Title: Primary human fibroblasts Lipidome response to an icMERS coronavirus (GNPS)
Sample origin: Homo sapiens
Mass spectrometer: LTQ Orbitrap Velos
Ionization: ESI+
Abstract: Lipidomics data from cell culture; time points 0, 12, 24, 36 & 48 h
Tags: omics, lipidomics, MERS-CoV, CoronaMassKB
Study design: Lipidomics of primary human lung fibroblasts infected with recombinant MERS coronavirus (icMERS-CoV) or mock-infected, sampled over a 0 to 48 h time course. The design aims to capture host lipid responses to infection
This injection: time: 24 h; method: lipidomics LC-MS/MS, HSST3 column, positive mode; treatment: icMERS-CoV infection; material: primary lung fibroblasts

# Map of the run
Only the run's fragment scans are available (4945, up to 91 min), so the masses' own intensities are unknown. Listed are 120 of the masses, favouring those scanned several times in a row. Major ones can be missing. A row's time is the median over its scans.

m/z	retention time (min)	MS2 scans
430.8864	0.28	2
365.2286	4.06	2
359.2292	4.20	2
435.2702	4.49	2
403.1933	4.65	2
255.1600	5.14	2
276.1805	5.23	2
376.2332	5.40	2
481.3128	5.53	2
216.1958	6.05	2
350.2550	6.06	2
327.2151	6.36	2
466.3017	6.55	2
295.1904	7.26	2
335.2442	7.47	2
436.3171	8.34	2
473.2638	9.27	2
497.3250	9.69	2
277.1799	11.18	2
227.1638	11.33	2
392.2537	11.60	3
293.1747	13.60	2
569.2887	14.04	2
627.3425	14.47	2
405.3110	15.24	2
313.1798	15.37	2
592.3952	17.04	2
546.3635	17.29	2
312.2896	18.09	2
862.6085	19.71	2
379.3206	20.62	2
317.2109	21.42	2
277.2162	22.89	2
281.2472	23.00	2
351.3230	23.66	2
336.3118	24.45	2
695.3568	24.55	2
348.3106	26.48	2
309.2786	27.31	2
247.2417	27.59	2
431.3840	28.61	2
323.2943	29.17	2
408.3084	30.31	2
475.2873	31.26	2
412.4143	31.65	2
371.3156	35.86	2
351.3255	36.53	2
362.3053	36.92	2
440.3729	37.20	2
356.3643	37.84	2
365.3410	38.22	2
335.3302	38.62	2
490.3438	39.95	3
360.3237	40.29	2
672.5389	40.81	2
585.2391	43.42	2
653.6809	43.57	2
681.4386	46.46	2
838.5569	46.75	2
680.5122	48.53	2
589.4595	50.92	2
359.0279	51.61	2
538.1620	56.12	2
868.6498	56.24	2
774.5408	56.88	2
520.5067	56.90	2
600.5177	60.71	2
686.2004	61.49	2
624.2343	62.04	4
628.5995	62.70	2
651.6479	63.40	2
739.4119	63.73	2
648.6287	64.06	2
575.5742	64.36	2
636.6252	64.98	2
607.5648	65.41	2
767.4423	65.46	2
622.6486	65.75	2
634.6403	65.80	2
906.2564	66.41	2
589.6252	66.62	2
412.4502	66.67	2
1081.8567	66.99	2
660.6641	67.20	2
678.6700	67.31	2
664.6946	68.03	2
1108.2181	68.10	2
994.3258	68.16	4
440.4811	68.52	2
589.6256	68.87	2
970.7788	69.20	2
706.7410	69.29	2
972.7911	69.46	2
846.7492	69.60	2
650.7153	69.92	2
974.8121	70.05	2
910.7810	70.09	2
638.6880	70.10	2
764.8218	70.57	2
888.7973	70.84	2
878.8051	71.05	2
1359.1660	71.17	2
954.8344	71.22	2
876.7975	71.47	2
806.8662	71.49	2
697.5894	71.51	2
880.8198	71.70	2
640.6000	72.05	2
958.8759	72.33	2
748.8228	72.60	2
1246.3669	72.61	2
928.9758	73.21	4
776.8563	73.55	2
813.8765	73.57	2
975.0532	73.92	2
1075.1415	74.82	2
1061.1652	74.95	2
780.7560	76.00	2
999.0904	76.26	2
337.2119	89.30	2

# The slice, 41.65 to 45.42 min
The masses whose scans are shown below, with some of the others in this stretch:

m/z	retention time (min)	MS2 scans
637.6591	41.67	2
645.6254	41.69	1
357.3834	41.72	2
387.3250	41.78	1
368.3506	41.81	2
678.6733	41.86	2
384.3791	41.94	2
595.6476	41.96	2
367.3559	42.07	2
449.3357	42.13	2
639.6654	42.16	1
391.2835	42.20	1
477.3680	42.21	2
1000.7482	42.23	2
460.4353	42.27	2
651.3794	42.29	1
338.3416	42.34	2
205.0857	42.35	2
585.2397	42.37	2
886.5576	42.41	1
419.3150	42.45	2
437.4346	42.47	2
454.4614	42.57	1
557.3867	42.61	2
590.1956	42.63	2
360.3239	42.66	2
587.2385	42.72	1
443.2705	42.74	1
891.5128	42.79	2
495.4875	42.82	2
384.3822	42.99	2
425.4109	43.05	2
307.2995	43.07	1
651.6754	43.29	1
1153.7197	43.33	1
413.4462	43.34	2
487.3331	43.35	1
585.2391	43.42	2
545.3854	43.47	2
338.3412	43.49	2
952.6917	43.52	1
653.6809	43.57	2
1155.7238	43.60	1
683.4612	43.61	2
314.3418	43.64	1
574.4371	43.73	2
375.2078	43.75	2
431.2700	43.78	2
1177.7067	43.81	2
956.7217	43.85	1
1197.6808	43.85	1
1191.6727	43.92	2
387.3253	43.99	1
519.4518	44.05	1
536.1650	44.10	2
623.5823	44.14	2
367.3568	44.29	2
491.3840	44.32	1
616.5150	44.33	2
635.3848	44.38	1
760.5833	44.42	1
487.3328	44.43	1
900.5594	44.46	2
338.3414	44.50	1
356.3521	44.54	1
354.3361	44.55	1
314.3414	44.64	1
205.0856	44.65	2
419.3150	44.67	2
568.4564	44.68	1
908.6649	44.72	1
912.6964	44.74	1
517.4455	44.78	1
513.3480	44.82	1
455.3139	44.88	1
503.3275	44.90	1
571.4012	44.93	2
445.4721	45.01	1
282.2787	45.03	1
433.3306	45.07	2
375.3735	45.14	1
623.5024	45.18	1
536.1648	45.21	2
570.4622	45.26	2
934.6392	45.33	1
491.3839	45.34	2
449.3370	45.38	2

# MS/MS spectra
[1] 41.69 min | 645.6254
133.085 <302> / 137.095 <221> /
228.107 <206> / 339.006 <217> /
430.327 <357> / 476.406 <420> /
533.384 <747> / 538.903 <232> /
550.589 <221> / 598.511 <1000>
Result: Best ion formula, uncertain: C40H82N2NaO2+. This ion alone may not settle the call.

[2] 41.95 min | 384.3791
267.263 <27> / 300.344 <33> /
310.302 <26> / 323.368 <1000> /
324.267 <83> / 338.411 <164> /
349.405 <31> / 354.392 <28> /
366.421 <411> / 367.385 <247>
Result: Composition C24H50NO2+; not identified further. A better scan would help confirm this. (p = 0.97).
Peaks:
323.368: C23H47+ (CH3NO2 lost)

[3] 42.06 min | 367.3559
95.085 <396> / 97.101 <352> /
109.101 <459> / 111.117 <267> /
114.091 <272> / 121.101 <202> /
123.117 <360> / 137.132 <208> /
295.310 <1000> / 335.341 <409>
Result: Likely formula C24H46O2 ([M+H]+, ion C24H47O2+). (p = 0.80).
Peaks:
137.132: C10H17+
123.117: C9H15+
121.101: C9H13+
111.117: C8H15+
109.101: C8H13+
97.101: C7H13+
95.085: C7H11+

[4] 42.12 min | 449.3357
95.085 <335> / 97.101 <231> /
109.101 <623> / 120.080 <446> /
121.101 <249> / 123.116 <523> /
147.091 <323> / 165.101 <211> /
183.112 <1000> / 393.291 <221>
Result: Ranked ion formulas (unconfirmed): C26H45N2O4+ 0.38. Low-mass fragments fit 123.116 C9H15+, 120.080 C8H10N+, 109.101 C8H13+, 97.101 C7H13+, 95.085 C7H11+. Possible markers: 120.080 (phenylalanine immonium).

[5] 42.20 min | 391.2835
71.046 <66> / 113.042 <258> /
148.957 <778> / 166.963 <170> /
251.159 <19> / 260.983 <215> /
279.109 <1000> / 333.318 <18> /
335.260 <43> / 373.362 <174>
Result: Composition C24H39O4+; not identified further. A better scan would help confirm this. Much of the strong signal is not assigned to this ion.

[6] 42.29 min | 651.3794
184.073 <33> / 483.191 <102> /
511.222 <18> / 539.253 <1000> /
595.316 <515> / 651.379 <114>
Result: Ranked ion formulas (unconfirmed): C39H56O6P+ 0.17. Precursor loses C4H8 to 595.316.

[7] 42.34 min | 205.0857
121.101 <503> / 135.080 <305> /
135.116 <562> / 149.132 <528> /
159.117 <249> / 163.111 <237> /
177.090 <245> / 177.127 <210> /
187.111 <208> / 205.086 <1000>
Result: Composition C12H13O3+; not identified further.

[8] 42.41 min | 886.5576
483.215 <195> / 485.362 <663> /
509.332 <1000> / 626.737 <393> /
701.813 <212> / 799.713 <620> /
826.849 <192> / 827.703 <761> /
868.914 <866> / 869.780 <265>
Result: Best ion formula, uncertain: C50H81NO10P+. This ion alone may not settle the call.

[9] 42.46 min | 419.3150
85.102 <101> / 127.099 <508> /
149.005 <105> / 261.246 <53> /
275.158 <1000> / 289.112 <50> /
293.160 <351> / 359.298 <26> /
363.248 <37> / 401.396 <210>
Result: Best ion formula, uncertain: C26H43O4+. Much of the strong signal is not assigned to this ion.

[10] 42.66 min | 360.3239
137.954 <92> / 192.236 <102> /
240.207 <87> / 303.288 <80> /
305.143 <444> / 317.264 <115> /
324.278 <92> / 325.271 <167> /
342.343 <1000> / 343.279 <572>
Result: Best ion formula, uncertain: C24H42NO+. A better scan would help confirm this.

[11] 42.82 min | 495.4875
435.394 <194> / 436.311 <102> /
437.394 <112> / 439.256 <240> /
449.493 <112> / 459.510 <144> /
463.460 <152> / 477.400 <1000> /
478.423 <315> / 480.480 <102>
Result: Precursor loses CH4O to 463.460, HCl to 459.510.

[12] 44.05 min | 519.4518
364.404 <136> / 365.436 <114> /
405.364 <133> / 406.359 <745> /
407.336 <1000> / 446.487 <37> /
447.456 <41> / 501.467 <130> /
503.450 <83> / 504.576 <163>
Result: Ranked ion formulas (unconfirmed): C32H59N2O3+ 0.21.

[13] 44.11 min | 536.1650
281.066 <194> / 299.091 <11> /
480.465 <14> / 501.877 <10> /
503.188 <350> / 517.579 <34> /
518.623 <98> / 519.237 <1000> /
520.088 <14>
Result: Likely siloxane background ion. A better scan would help confirm this. (p = 0.93)

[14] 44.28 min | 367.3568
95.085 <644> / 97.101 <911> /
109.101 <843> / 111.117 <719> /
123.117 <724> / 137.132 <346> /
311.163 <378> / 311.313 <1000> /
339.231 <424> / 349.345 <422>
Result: Likely formula C24H46O2 ([M+H]+, ion C24H47O2+). (p = 0.76).
Peaks:
349.345: C24H45O+ (H2O lost)
137.132: C10H17+
123.117: C9H15+
111.117: C8H15+
109.101: C8H13+
97.101: C7H13+
95.085: C7H11+

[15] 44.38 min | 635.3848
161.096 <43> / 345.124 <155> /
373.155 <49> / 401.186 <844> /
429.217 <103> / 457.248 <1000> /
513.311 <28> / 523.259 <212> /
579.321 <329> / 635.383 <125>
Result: Ranked ion formulas (unconfirmed): C39H56O5P+ 0.11. Precursor loses C4H8 to 579.321.

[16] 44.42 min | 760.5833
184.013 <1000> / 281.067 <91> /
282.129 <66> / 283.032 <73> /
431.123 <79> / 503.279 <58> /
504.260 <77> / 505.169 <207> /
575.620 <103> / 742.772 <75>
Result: Best ion formula, uncertain: C42H83NO8P+. (p = 0.86)

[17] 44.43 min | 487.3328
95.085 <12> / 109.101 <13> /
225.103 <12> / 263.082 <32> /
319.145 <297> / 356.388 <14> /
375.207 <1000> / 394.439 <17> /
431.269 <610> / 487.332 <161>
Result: Likely formula C30H47O3P ([M+H]+, ion C30H48O3P+). (p = 0.80). Class: Benzene and substituted derivatives.
Peaks:
487.332: C30H48O3P+ precursor
431.269: C26H40O3P+ (C4H8 lost)
375.207: C22H32O3P+
319.145: C18H24O3P+
Structure candidates for C30H47O3P [M+H]+, most likely first:
CCP(=O)(Oc1ccc(C(C)(C)C)cc1C(C)(C)C)Oc1ccc(C(C)(C)C)cc1C(C)(C)C (in silico), p=0.13
bis(2,4-ditert-butylphenyl) ethyl phosphite, CCOP(Oc1ccc(C(C)(C)C)cc1C(C)(C)C)Oc1ccc(C(C)(C)C)cc1C(C)(C)C, p=0.06
bis(2,4-ditert-butyl-6-methylphenyl) hydrogen phosphite, Cc1cc(C(C)(C)C)cc(C(C)(C)C)c1OP(O)Oc1c(C)cc(C(C)(C)C)cc1C(C)(C)C, p=0.04
other, p=0.77

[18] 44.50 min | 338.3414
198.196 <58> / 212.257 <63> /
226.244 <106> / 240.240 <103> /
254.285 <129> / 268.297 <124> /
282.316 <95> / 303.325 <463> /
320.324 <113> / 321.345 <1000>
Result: Best ion formula, uncertain: C22H44NO+. This ion alone may not settle the call.

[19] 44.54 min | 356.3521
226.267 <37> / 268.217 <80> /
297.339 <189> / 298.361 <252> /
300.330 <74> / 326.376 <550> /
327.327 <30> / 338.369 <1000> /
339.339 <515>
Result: Best ion formula, uncertain: C22H46NO2+.

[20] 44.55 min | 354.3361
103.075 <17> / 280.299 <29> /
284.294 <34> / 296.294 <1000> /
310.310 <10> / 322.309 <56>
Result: Ranked ion formulas (unconfirmed): C22H44NO2+ 0.83. The first would be C22H43NO2 as [M+H]+. If C22H44NO2+: fragments: 322.309 C21H40NO+, 296.294 C19H38NO+.

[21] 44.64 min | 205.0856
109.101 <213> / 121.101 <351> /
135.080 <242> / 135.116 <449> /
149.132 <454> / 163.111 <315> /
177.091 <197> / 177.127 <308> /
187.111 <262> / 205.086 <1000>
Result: Composition C12H13O3+; not identified further. A better scan would help confirm this.

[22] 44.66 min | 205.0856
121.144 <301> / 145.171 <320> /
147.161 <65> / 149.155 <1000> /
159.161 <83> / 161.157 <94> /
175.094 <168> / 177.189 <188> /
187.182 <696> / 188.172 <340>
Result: Composition C12H13O3+; not identified further. A better scan would help confirm this. Much of the strong signal is not assigned to this ion.

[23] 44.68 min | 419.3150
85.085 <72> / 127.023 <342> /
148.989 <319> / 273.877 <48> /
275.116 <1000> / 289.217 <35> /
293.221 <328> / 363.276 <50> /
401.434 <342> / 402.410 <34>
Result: Composition C26H43O4+; not identified further. A better scan would help confirm this. Much of the strong signal is not assigned to this ion.

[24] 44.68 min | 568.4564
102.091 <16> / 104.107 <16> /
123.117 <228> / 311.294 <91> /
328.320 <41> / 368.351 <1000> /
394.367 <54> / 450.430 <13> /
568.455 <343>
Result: Likely formula C33H61NO6 ([M+H]+, ion C33H62NO6+). (p = 0.83).
Peaks:
568.455: C33H62NO6+ precursor
394.367: C25H48NO2+
368.351: C23H46NO2+
328.320: C20H42NO2+
311.294: C20H39O2+
123.117: C9H15+
Structure candidates for C33H61NO6 [M+H]+, most likely first:
CCCCCCCCCCCCCCCCCC(=O)OCCN1C(C)(C)CC(OC(=O)CCC(=O)O)CC1(C)C (in silico), p=0.21
other, p=0.79

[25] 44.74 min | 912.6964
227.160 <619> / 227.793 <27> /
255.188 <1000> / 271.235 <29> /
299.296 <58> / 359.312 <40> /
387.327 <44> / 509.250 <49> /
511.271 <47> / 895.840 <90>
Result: Composition C48H98NO14+; not identified further. A better scan would help confirm this. Much of the strong signal is not assigned to this ion.

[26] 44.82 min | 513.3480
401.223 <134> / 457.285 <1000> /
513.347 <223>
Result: Best ion formula, uncertain: C32H50O3P+. (p = 0.72).
Peaks:
513.347: C32H50O3P+ precursor
457.285: C28H42O3P+ (C4H8 lost)
401.223: C24H34O3P+
Structure candidates for C32H49O3P [M+H]+, most likely first:
CC(C)COp1oc2c(C(C)(C)C)cc(C(C)(C)C)cc2c2cc(C(C)(C)C)cc(C(C)(C)C)c2o1, p=0.12
CCCCOp1oc2c(C(C)(C)C)cc(C(C)(C)C)cc2c2cc(C(C)(C)C)cc(C(C)(C)C)c2o1 (in silico), p=0.08
CC(C)COp1oc2c(CC(C)C)cc(CC(C)C)cc2c2cc(CC(C)C)cc(CC(C)C)c2o1, p=0.04
other, p=0.76

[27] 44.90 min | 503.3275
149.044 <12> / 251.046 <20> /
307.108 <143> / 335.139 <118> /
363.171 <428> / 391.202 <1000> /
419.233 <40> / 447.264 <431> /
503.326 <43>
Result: [M+H]+ of C30H47O4P; a weak lead is bis(2,4-ditert-butylphenyl) ethyl phosphate, CCOP(=O)(Oc1ccc(C(C)(C)C)cc1C(C)(C)C)Oc1ccc(C(C)(C)C)cc1C(C)(C)C or something close to it. (p = 0.51).
Peaks:
503.326: C30H48O4P+ precursor
447.264: C26H40O4P+ (C4H8 lost)
419.233: C24H36O4P+ (C6H12 lost)
391.202: C22H32O4P+
363.171: C20H28O4P+
335.139: C18H24O4P+
307.108: C16H20O4P+
Structure candidates for C30H47O4P [M+H]+, most likely first:
bis(2,4-ditert-butylphenyl) ethyl phosphate, CCOP(=O)(Oc1ccc(C(C)(C)C)cc1C(C)(C)C)Oc1ccc(C(C)(C)C)cc1C(C)(C)C, p=0.38
other, p=0.62

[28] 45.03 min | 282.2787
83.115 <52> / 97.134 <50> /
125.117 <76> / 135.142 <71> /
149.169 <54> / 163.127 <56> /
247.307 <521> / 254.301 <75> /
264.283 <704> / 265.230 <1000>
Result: Best ion formula, uncertain: C18H36NO+. Much of the strong signal is not assigned to this ion.

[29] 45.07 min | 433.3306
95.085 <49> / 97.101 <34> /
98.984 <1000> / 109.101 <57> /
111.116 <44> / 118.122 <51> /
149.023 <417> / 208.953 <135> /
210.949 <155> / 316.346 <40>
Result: Best ion formula, uncertain: C27H45O4+. Much of the strong signal is not assigned to this ion.

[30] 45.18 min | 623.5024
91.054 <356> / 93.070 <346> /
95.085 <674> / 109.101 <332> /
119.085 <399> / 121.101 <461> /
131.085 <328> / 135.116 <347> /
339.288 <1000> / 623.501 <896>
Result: Likely formula C41H68O5 ([M+H-H2O]+, ion C41H67O4+). (p = 0.95). Class: Glycerolipids.
Peaks:
623.501: C41H67O4+ precursor
339.288: C21H39O3+
135.116: C10H15+
131.085: C10H11+
121.101: C9H13+
119.085: C9H11+
109.101: C8H13+
95.085: C7H11+
93.070: C7H9+
91.054: C7H7+

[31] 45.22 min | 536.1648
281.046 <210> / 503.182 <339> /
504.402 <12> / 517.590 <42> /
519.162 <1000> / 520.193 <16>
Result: Likely siloxane background ion. A better scan would help confirm this. (p = 0.93)

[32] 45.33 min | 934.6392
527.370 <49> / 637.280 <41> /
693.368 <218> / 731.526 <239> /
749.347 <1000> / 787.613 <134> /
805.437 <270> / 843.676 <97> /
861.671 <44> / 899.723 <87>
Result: Best ion formula, uncertain: C56H88NO10+. A better scan would help confirm this. Much of the strong signal is not assigned to this ion.

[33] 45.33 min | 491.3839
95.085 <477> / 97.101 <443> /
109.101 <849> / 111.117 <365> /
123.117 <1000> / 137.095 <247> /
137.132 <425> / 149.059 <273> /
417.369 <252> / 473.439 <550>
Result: Low-mass fragments fit 137.132 C10H17+, 123.117 C9H15+, 111.117 C8H15+, 109.101 C8H13+, 97.101 C7H13+, 95.085 C7H11+.

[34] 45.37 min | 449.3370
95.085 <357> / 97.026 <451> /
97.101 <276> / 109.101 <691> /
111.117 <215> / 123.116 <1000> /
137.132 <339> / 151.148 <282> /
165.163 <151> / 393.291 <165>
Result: Low-mass fragments fit 151.148 C11H19+, 137.132 C10H17+, 123.116 C9H15+, 111.117 C8H15+, 109.101 C8H13+, 97.101 C7H13+, 95.085 C7H11+.

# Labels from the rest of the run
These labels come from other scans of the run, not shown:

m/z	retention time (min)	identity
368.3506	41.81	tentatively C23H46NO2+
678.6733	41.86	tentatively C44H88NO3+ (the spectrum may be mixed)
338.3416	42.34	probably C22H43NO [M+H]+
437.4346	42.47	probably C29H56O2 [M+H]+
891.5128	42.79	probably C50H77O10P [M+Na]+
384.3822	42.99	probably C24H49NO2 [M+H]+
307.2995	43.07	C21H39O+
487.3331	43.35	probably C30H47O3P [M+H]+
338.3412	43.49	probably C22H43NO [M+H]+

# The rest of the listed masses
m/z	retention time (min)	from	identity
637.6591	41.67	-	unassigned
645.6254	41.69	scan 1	tentatively C40H82N2NaO2+
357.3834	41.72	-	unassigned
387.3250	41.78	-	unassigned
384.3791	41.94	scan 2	probably C24H50NO2+
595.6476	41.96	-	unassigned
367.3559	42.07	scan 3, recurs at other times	probably C24H46O2 [M+H]+ (perhaps background, or a peak's tail)
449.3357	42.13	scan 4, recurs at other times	unassigned (perhaps background, or a peak's tail)
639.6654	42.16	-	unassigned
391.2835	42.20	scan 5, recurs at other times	probably C24H39O4+ (the spectrum may be mixed) (perhaps background, or a peak's tail)
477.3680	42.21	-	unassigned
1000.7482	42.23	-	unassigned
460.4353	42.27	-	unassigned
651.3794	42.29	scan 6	unassigned
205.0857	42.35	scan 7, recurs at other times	probably C12H13O3+ (perhaps background, or a peak's tail)
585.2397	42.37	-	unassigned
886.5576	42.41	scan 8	tentatively C50H81NO10P+
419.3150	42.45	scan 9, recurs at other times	tentatively C26H43O4+ (the spectrum may be mixed) (perhaps background, or a peak's tail)
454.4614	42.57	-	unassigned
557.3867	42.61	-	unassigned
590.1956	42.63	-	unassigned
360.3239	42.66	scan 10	tentatively C24H42NO+
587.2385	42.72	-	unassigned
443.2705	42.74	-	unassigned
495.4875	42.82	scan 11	unassigned
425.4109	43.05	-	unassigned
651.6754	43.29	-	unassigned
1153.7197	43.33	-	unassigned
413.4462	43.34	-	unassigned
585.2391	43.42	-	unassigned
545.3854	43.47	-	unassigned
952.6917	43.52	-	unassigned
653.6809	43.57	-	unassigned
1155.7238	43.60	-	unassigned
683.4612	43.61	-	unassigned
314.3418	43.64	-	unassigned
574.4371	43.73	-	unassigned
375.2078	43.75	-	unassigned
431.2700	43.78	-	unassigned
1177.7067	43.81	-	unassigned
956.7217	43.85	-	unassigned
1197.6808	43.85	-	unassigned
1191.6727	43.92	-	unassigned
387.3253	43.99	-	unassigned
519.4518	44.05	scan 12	unassigned
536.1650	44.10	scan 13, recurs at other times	probably a siloxane background ion (perhaps background, or a peak's tail)
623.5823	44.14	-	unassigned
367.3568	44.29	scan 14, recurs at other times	probably C24H46O2 [M+H]+ (perhaps background, or a peak's tail)
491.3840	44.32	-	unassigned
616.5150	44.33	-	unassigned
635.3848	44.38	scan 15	unassigned
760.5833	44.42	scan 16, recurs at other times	tentatively C42H83NO8P+ (perhaps background, or a peak's tail)
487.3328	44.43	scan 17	probably C30H47O3P [M+H]+
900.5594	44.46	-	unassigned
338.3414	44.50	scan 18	tentatively C22H44NO+
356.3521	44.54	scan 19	tentatively C22H46NO2+
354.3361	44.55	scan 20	unassigned
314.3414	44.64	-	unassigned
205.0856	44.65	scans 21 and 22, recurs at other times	probably C12H13O3+ (perhaps background, or a peak's tail)
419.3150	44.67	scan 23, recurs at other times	probably C26H43O4+ (the spectrum may be mixed) (perhaps background, or a peak's tail)
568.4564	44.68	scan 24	probably C33H61NO6 [M+H]+
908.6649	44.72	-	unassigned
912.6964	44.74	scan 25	probably C48H98NO14+ (the spectrum may be mixed)
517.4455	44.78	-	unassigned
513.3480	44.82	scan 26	tentatively C32H50O3P+
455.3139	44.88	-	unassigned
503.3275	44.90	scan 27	tentatively bis(2,4-ditert-butylphenyl) ethyl phosphate or an isomer, C30H47O4P [M+H]+, usually a lab contaminant
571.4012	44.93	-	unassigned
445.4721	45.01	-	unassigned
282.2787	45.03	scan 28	tentatively C18H36NO+ (the spectrum may be mixed)
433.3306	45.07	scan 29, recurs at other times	tentatively C27H45O4+ (the spectrum may be mixed) (perhaps background, or a peak's tail)
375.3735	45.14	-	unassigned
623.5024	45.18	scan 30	probably C41H68O5 [M+H-H2O]+
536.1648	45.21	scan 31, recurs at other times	probably a siloxane background ion (perhaps background, or a peak's tail)
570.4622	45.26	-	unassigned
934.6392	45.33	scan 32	tentatively C56H88NO10+ (the spectrum may be mixed)
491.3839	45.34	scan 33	unassigned
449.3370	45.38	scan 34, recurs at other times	unassigned (perhaps background, or a peak's tail)